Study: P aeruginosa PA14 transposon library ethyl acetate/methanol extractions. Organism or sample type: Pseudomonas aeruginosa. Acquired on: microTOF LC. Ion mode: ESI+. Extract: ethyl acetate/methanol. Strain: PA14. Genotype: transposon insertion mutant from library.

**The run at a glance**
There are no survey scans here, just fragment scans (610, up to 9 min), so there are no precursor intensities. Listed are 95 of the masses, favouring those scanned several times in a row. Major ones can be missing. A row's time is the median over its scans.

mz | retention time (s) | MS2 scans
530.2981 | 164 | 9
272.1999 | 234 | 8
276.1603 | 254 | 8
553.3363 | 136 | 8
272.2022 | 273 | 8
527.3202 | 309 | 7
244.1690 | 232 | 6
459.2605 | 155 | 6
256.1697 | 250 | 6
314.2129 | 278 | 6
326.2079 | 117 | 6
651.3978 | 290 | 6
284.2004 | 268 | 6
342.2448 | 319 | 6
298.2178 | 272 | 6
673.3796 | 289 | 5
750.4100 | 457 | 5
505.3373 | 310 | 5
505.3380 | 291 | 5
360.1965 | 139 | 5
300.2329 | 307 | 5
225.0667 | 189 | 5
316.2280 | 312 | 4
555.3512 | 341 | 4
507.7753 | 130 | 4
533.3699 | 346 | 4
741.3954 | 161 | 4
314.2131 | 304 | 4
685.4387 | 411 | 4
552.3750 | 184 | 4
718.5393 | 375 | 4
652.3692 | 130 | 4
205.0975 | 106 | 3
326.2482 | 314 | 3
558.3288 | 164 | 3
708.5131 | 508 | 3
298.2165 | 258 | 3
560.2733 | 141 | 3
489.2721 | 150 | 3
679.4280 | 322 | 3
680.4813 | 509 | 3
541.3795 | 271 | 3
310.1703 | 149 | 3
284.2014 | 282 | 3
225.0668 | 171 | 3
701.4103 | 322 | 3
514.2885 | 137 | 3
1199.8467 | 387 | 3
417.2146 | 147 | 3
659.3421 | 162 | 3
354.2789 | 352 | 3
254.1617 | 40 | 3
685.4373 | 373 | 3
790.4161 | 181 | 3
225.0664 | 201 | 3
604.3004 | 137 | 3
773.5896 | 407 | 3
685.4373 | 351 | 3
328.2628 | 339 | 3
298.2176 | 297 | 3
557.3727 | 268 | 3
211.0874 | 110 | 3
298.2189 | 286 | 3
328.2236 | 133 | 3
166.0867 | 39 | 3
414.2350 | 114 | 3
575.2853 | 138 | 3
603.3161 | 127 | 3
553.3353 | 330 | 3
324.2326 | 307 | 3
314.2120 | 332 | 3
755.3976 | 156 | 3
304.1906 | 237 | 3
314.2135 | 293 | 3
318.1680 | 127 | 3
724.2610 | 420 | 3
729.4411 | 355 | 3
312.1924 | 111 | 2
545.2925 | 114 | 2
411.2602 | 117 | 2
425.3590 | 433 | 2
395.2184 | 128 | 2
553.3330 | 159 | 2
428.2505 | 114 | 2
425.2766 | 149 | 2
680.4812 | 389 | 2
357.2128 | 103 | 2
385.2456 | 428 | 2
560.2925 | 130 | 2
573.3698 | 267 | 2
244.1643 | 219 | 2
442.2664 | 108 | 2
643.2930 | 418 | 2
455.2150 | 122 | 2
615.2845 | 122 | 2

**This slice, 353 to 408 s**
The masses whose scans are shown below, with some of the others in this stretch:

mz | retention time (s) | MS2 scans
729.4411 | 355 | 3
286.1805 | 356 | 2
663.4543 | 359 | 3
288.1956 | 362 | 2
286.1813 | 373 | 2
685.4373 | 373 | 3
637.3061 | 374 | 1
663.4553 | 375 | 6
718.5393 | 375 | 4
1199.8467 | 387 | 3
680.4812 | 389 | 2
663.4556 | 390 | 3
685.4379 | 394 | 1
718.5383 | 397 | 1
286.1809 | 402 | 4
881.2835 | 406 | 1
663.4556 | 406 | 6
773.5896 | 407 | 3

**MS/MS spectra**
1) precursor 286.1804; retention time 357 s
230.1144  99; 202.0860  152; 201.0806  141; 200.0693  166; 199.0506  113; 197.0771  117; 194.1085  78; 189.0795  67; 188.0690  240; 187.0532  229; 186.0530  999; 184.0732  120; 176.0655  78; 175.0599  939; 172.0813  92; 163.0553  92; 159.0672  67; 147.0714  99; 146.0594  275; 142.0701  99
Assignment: Likely calcium adduct ion: CaC15H29NNa+. Estimated probability 0.79.

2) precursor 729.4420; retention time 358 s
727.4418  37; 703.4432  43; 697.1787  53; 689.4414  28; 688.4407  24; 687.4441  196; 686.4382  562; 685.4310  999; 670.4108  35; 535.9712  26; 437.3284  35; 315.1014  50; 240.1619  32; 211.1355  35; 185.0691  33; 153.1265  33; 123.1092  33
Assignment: The ion is C36H66NaO13+. This scan alone may not settle the call. Much of the strong signal is not assigned to this ion.

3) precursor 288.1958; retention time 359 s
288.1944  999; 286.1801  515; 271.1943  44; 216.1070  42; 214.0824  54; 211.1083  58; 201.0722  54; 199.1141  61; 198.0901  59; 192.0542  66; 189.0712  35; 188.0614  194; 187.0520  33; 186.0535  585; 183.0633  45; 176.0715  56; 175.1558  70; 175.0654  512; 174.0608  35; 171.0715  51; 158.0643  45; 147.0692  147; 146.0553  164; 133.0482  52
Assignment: Tentative composition C18H26NO2+. This scan alone may not settle the call.

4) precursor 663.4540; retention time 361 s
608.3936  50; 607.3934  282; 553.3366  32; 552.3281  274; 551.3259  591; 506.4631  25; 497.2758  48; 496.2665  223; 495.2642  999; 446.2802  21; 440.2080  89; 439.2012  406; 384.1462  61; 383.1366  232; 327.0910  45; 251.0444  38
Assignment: Tentatively Tris(2,4-di-tert-butylphenyl)phosphate, CC(C)(C)c1ccc(OP(=O)(Oc2ccc(C(C)(C)C)cc2C(C)(C)C)Oc2ccc(C(C)(C)C)cc2C(C)(C)C)c(C(C)(C)C)c1 (C42H63O4P, [M+H]+). Estimated probability 0.64.
Candidates for C42H63O4P [M+H]+, with the chance of each:
  Tris(2,4-di-tert-butylphenyl)phosphate, CC(C)(C)c1ccc(OP(=O)(Oc2ccc(C(C)(C)C)cc2C(C)(C)C)Oc2ccc(C(C)(C)C)cc2C(C)(C)C)c(C(C)(C)C)c1: 0.64
  other: 0.36
Assigned peaks:
  383.1366: C22H24O4P+
  439.2012: C26H32O4P+
  495.2642: C30H40O4P+
  497.2758: C30H42O4P+
  551.3259: C34H48O4P+
  607.3934: C38H56O4P+ loss of C4H8

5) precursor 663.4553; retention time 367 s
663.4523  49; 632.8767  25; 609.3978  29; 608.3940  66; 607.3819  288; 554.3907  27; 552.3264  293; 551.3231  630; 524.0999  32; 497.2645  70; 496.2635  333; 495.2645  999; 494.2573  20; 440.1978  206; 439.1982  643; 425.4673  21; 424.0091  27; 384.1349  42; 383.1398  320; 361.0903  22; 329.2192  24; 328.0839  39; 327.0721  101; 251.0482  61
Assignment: [M+H]+ of C42H63O4P, probably Tris(2,4-di-tert-butylphenyl)phosphate, CC(C)(C)c1ccc(OP(=O)(Oc2ccc(C(C)(C)C)cc2C(C)(C)C)Oc2ccc(C(C)(C)C)cc2C(C)(C)C)c(C(C)(C)C)c1. Estimated probability 0.83.
Candidates for C42H63O4P [M+H]+, with the chance of each:
  Tris(2,4-di-tert-butylphenyl)phosphate, CC(C)(C)c1ccc(OP(=O)(Oc2ccc(C(C)(C)C)cc2C(C)(C)C)Oc2ccc(C(C)(C)C)cc2C(C)(C)C)c(C(C)(C)C)c1: 0.83
  other: 0.17
Assigned peaks:
  383.1398: C22H24O4P+
  439.1982: C26H32O4P+
  495.2645: C30H40O4P+
  551.3231: C34H48O4P+
  663.4523: C42H64O4P+ precursor

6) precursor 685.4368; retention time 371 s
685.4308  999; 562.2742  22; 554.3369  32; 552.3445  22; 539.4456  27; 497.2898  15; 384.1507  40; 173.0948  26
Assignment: [M+Na]+ of C42H63O4P, probably Tris(2,4-di-tert-butylphenyl)phosphate, CC(C)(C)c1ccc(OP(=O)(Oc2ccc(C(C)(C)C)cc2C(C)(C)C)Oc2ccc(C(C)(C)C)cc2C(C)(C)C)c(C(C)(C)C)c1. This ion alone may not settle the call. Estimated probability 0.75.

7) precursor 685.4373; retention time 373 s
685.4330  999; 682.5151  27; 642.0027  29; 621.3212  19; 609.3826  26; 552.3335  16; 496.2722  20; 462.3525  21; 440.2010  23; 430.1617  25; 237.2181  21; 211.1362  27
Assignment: The ion is C42H63NaO4P+. This ion alone may not settle the call.

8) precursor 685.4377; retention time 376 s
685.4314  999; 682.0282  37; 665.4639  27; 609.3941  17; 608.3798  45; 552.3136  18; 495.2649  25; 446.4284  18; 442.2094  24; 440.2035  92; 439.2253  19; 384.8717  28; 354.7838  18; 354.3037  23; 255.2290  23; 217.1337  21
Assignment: The ion is C42H63NaO4P+. This ion alone may not settle the call.

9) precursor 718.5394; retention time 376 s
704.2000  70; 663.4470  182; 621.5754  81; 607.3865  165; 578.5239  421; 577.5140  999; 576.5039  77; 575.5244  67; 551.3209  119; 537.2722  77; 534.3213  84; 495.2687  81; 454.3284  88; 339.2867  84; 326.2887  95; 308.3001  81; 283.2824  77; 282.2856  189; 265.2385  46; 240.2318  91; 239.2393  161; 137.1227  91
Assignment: Likely the lipid PE 34:1 (C39H76NO8P, [M+H]+). Estimated probability 0.90.
Assigned peaks:
  239.2393: C16H31O+
  240.2318: C15H30NO+
  339.2867: C21H39O3+
  454.3284: C22H49NO6P+
  534.3213: C26H49NO8P+
  578.5239: C33H73NO4P+

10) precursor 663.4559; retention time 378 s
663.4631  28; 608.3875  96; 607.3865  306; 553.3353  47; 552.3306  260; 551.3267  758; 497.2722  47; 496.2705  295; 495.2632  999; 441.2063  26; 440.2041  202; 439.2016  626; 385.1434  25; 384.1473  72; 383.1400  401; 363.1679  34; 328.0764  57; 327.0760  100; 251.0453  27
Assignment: [M+H]+ of C42H63O4P, probably Tris(2,4-di-tert-butylphenyl)phosphate, CC(C)(C)c1ccc(OP(=O)(Oc2ccc(C(C)(C)C)cc2C(C)(C)C)Oc2ccc(C(C)(C)C)cc2C(C)(C)C)c(C(C)(C)C)c1. Estimated probability 0.77.
Candidates for C42H63O4P [M+H]+, with the chance of each:
  Tris(2,4-di-tert-butylphenyl)phosphate, CC(C)(C)c1ccc(OP(=O)(Oc2ccc(C(C)(C)C)cc2C(C)(C)C)Oc2ccc(C(C)(C)C)cc2C(C)(C)C)c(C(C)(C)C)c1: 0.77
  other: 0.23
Assigned peaks:
  327.0760: C18H16O4P+
  383.1400: C22H24O4P+
  439.2016: C26H32O4P+
  495.2632: C30H40O4P+
  551.3267: C34H48O4P+
  607.3865: C38H56O4P+ loss of C4H8

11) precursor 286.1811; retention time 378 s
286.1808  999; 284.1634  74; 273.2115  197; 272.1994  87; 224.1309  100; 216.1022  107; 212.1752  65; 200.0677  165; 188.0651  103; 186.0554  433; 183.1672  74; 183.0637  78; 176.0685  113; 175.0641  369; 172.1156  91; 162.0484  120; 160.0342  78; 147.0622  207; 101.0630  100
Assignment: The ion is C18H24NO2+. This scan alone may not settle the call.

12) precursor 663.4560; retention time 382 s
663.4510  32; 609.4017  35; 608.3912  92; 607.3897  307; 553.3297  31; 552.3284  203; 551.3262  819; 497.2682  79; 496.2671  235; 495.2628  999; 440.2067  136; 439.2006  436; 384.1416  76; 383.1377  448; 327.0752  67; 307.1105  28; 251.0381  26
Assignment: [M+H]+ of C42H63O4P, probably Tris(2,4-di-tert-butylphenyl)phosphate, CC(C)(C)c1ccc(OP(=O)(Oc2ccc(C(C)(C)C)cc2C(C)(C)C)Oc2ccc(C(C)(C)C)cc2C(C)(C)C)c(C(C)(C)C)c1. Estimated probability 0.77. Likely class: Organic phosphoric acids and derivatives.
Candidates for C42H63O4P [M+H]+, with the chance of each:
  Tris(2,4-di-tert-butylphenyl)phosphate, CC(C)(C)c1ccc(OP(=O)(Oc2ccc(C(C)(C)C)cc2C(C)(C)C)Oc2ccc(C(C)(C)C)cc2C(C)(C)C)c(C(C)(C)C)c1: 0.77
  other: 0.23
Assigned peaks:
  327.0752: C18H16O4P+
  383.1377: C22H24O4P+
  439.2006: C26H32O4P+
  495.2628: C30H40O4P+
  551.3262: C34H48O4P+
  607.3897: C38H56O4P+ loss of C4H8
  663.4510: C42H64O4P+ precursor

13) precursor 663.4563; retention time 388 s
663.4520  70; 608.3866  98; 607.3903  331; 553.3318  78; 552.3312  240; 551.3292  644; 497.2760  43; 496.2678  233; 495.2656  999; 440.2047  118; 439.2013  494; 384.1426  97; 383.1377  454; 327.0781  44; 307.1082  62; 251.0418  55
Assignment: [M+H]+ of C42H63O4P, probably Tris(2,4-di-tert-butylphenyl)phosphate, CC(C)(C)c1ccc(OP(=O)(Oc2ccc(C(C)(C)C)cc2C(C)(C)C)Oc2ccc(C(C)(C)C)cc2C(C)(C)C)c(C(C)(C)C)c1. Estimated probability 0.77.
Candidates for C42H63O4P [M+H]+, with the chance of each:
  Tris(2,4-di-tert-butylphenyl)phosphate, CC(C)(C)c1ccc(OP(=O)(Oc2ccc(C(C)(C)C)cc2C(C)(C)C)Oc2ccc(C(C)(C)C)cc2C(C)(C)C)c(C(C)(C)C)c1: 0.77
  other: 0.23
Assigned peaks:
  383.1377: C22H24O4P+
  439.2013: C26H32O4P+
  495.2656: C30H40O4P+
  497.2760: C30H42O4P+
  551.3292: C34H48O4P+
  607.3903: C38H56O4P+ loss of C4H8
  663.4520: C42H64O4P+ precursor

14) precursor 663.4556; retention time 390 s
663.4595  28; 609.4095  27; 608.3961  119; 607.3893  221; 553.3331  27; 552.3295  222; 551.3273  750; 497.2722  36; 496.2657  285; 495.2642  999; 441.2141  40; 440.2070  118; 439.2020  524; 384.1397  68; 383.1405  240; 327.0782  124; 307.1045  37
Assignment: [M+H]+ of C42H63O4P, probably Tris(2,4-di-tert-butylphenyl)phosphate, CC(C)(C)c1ccc(OP(=O)(Oc2ccc(C(C)(C)C)cc2C(C)(C)C)Oc2ccc(C(C)(C)C)cc2C(C)(C)C)c(C(C)(C)C)c1. Estimated probability 0.84.
Candidates for C42H63O4P [M+H]+, with the chance of each:
  Tris(2,4-di-tert-butylphenyl)phosphate, CC(C)(C)c1ccc(OP(=O)(Oc2ccc(C(C)(C)C)cc2C(C)(C)C)Oc2ccc(C(C)(C)C)cc2C(C)(C)C)c(C(C)(C)C)c1: 0.84
  other: 0.16
Assigned peaks:
  383.1405: C22H24O4P+
  439.2020: C26H32O4P+
  441.2141: C26H34O4P+
  495.2642: C30H40O4P+
  551.3273: C34H48O4P+
  607.3893: C38H56O4P+ loss of C4H8
  663.4595: C42H64O4P+ precursor

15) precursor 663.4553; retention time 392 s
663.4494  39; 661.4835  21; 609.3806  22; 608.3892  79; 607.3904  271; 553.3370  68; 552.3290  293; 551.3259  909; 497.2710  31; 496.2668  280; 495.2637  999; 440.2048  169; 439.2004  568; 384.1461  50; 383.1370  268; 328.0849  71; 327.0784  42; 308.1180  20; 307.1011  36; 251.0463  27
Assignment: [M+H]+ of C42H63O4P, probably Tris(2,4-di-tert-butylphenyl)phosphate, CC(C)(C)c1ccc(OP(=O)(Oc2ccc(C(C)(C)C)cc2C(C)(C)C)Oc2ccc(C(C)(C)C)cc2C(C)(C)C)c(C(C)(C)C)c1. Estimated probability 0.84.
Candidates for C42H63O4P [M+H]+, with the chance of each:
  Tris(2,4-di-tert-butylphenyl)phosphate, CC(C)(C)c1ccc(OP(=O)(Oc2ccc(C(C)(C)C)cc2C(C)(C)C)Oc2ccc(C(C)(C)C)cc2C(C)(C)C)c(C(C)(C)C)c1: 0.84
  other: 0.16
Assigned peaks:
  383.1370: C22H24O4P+
  439.2004: C26H32O4P+
  495.2637: C30H40O4P+
  551.3259: C34H48O4P+
  607.3904: C38H56O4P+ loss of C4H8
  663.4494: C42H64O4P+ precursor

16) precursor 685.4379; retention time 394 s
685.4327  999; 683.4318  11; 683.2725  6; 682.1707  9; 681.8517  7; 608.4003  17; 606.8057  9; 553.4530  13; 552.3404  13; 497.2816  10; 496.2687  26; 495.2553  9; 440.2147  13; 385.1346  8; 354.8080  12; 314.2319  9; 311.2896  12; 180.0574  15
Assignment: Tentatively Tris(2,4-di-tert-butylphenyl)phosphate, CC(C)(C)c1ccc(OP(=O)(Oc2ccc(C(C)(C)C)cc2C(C)(C)C)Oc2ccc(C(C)(C)C)cc2C(C)(C)C)c(C(C)(C)C)c1 or a related isomer (C42H63O4P, [M+Na]+). This ion alone may not settle the call. Estimated probability 0.52.

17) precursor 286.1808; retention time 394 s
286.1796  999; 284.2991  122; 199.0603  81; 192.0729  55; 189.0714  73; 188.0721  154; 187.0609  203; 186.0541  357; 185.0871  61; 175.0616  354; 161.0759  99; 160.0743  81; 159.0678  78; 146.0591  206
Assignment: Tentative composition C18H24NO2+. This scan alone may not settle the call. Estimated probability 0.63.
Candidates for C18H23NO2 [M+H]+, with the chance of each:
  1-hydroxy-2-(non-1-en-1-yl)quinolin-4-one, CCCCCCCC=Cc1cc(=O)c2ccccc2n1O: 0.17
  CCCCCCCC=Cc1[nH]c2ccccc2c(=O)c1O (in silico): 0.07
  other: 0.76
Assigned peaks:
  146.0591: C9H8NO+
  160.0743: C10H10NO+
  186.0541: C11H8NO2+
  188.0721: C11H10NO2+ loss of C7H14
  286.1796: C18H24NO2+ precursor

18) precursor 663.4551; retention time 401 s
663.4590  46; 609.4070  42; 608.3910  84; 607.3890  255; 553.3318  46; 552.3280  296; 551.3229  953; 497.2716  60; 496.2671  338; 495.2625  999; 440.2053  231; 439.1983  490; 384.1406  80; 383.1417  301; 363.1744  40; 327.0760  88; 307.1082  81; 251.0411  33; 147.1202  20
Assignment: [M+H]+ of C42H63O4P, probably Tris(2,4-di-tert-butylphenyl)phosphate, CC(C)(C)c1ccc(OP(=O)(Oc2ccc(C(C)(C)C)cc2C(C)(C)C)Oc2ccc(C(C)(C)C)cc2C(C)(C)C)c(C(C)(C)C)c1. Estimated probability 0.84.
Candidates for C42H63O4P [M+H]+, with the chance of each:
  Tris(2,4-di-tert-butylphenyl)phosphate, CC(C)(C)c1ccc(OP(=O)(Oc2ccc(C(C)(C)C)cc2C(C)(C)C)Oc2ccc(C(C)(C)C)cc2C(C)(C)C)c(C(C)(C)C)c1: 0.84
  other: 0.16
Assigned peaks:
  327.0760: C18H16O4P+
  383.1417: C22H24O4P+
  439.1983: C26H32O4P+
  495.2625: C30H40O4P+
  551.3229: C34H48O4P+
  607.3890: C38H56O4P+ loss of C4H8
  609.4070: C38H58O4P+ loss of C4H6
  663.4590: C42H64O4P+ precursor

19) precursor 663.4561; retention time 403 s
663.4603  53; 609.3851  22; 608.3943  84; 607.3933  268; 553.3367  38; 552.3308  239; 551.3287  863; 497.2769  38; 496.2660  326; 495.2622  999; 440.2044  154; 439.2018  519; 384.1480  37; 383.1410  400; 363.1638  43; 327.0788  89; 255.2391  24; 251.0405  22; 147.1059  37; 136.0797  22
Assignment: [M+H]+ of C42H63O4P, probably Tris(2,4-di-tert-butylphenyl)phosphate, CC(C)(C)c1ccc(OP(=O)(Oc2ccc(C(C)(C)C)cc2C(C)(C)C)Oc2ccc(C(C)(C)C)cc2C(C)(C)C)c(C(C)(C)C)c1. Estimated probability 0.77.
Candidates for C42H63O4P [M+H]+, with the chance of each:
  Tris(2,4-di-tert-butylphenyl)phosphate, CC(C)(C)c1ccc(OP(=O)(Oc2ccc(C(C)(C)C)cc2C(C)(C)C)Oc2ccc(C(C)(C)C)cc2C(C)(C)C)c(C(C)(C)C)c1: 0.77
  other: 0.23
Assigned peaks:
  383.1410: C22H24O4P+
  439.2018: C26H32O4P+
  495.2622: C30H40O4P+
  551.3287: C34H48O4P+
  607.3933: C38H56O4P+ loss of C4H8
  663.4603: C42H64O4P+ precursor

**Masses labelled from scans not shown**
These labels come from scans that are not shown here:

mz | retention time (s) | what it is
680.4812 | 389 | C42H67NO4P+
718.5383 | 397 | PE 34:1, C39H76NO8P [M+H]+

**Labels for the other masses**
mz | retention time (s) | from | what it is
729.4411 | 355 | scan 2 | probably C36H66NaO13+ (the spectrum may be mixed)
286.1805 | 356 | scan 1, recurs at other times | probably a calcium adduct ion (perhaps background, or a peak's tail)
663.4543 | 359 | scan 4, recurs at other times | tentatively Tris(2,4-di-tert-butylphenyl)phosphate, C42H63O4P [M+H]+, usually a lab contaminant (perhaps background, or a peak's tail)
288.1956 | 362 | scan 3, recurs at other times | tentatively C18H26NO2+ (perhaps background, or a peak's tail)
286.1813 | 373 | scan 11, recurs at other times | probably C18H24NO2+ (perhaps background, or a peak's tail)
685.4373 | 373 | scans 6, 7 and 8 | likely Tris(2,4-di-tert-butylphenyl)phosphate, C42H63O4P [M+Na]+, usually a lab contaminant
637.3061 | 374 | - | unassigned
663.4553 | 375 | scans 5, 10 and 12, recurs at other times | likely Tris(2,4-di-tert-butylphenyl)phosphate, C42H63O4P [M+H]+, usually a lab contaminant (perhaps background, or a peak's tail)
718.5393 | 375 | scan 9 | likely PE 34:1, C39H76NO8P [M+H]+
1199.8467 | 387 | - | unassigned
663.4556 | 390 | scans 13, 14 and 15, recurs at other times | likely Tris(2,4-di-tert-butylphenyl)phosphate, C42H63O4P [M+H]+, usually a lab contaminant (perhaps background, or a peak's tail)
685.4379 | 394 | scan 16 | tentatively Tris(2,4-di-tert-butylphenyl)phosphate or an isomer, C42H63O4P [M+Na]+, usually a lab contaminant
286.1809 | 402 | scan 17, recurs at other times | tentatively C18H24NO2+ (perhaps background, or a peak's tail)
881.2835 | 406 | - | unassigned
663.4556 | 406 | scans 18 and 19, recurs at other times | likely Tris(2,4-di-tert-butylphenyl)phosphate, C42H63O4P [M+H]+, usually a lab contaminant (perhaps background, or a peak's tail)
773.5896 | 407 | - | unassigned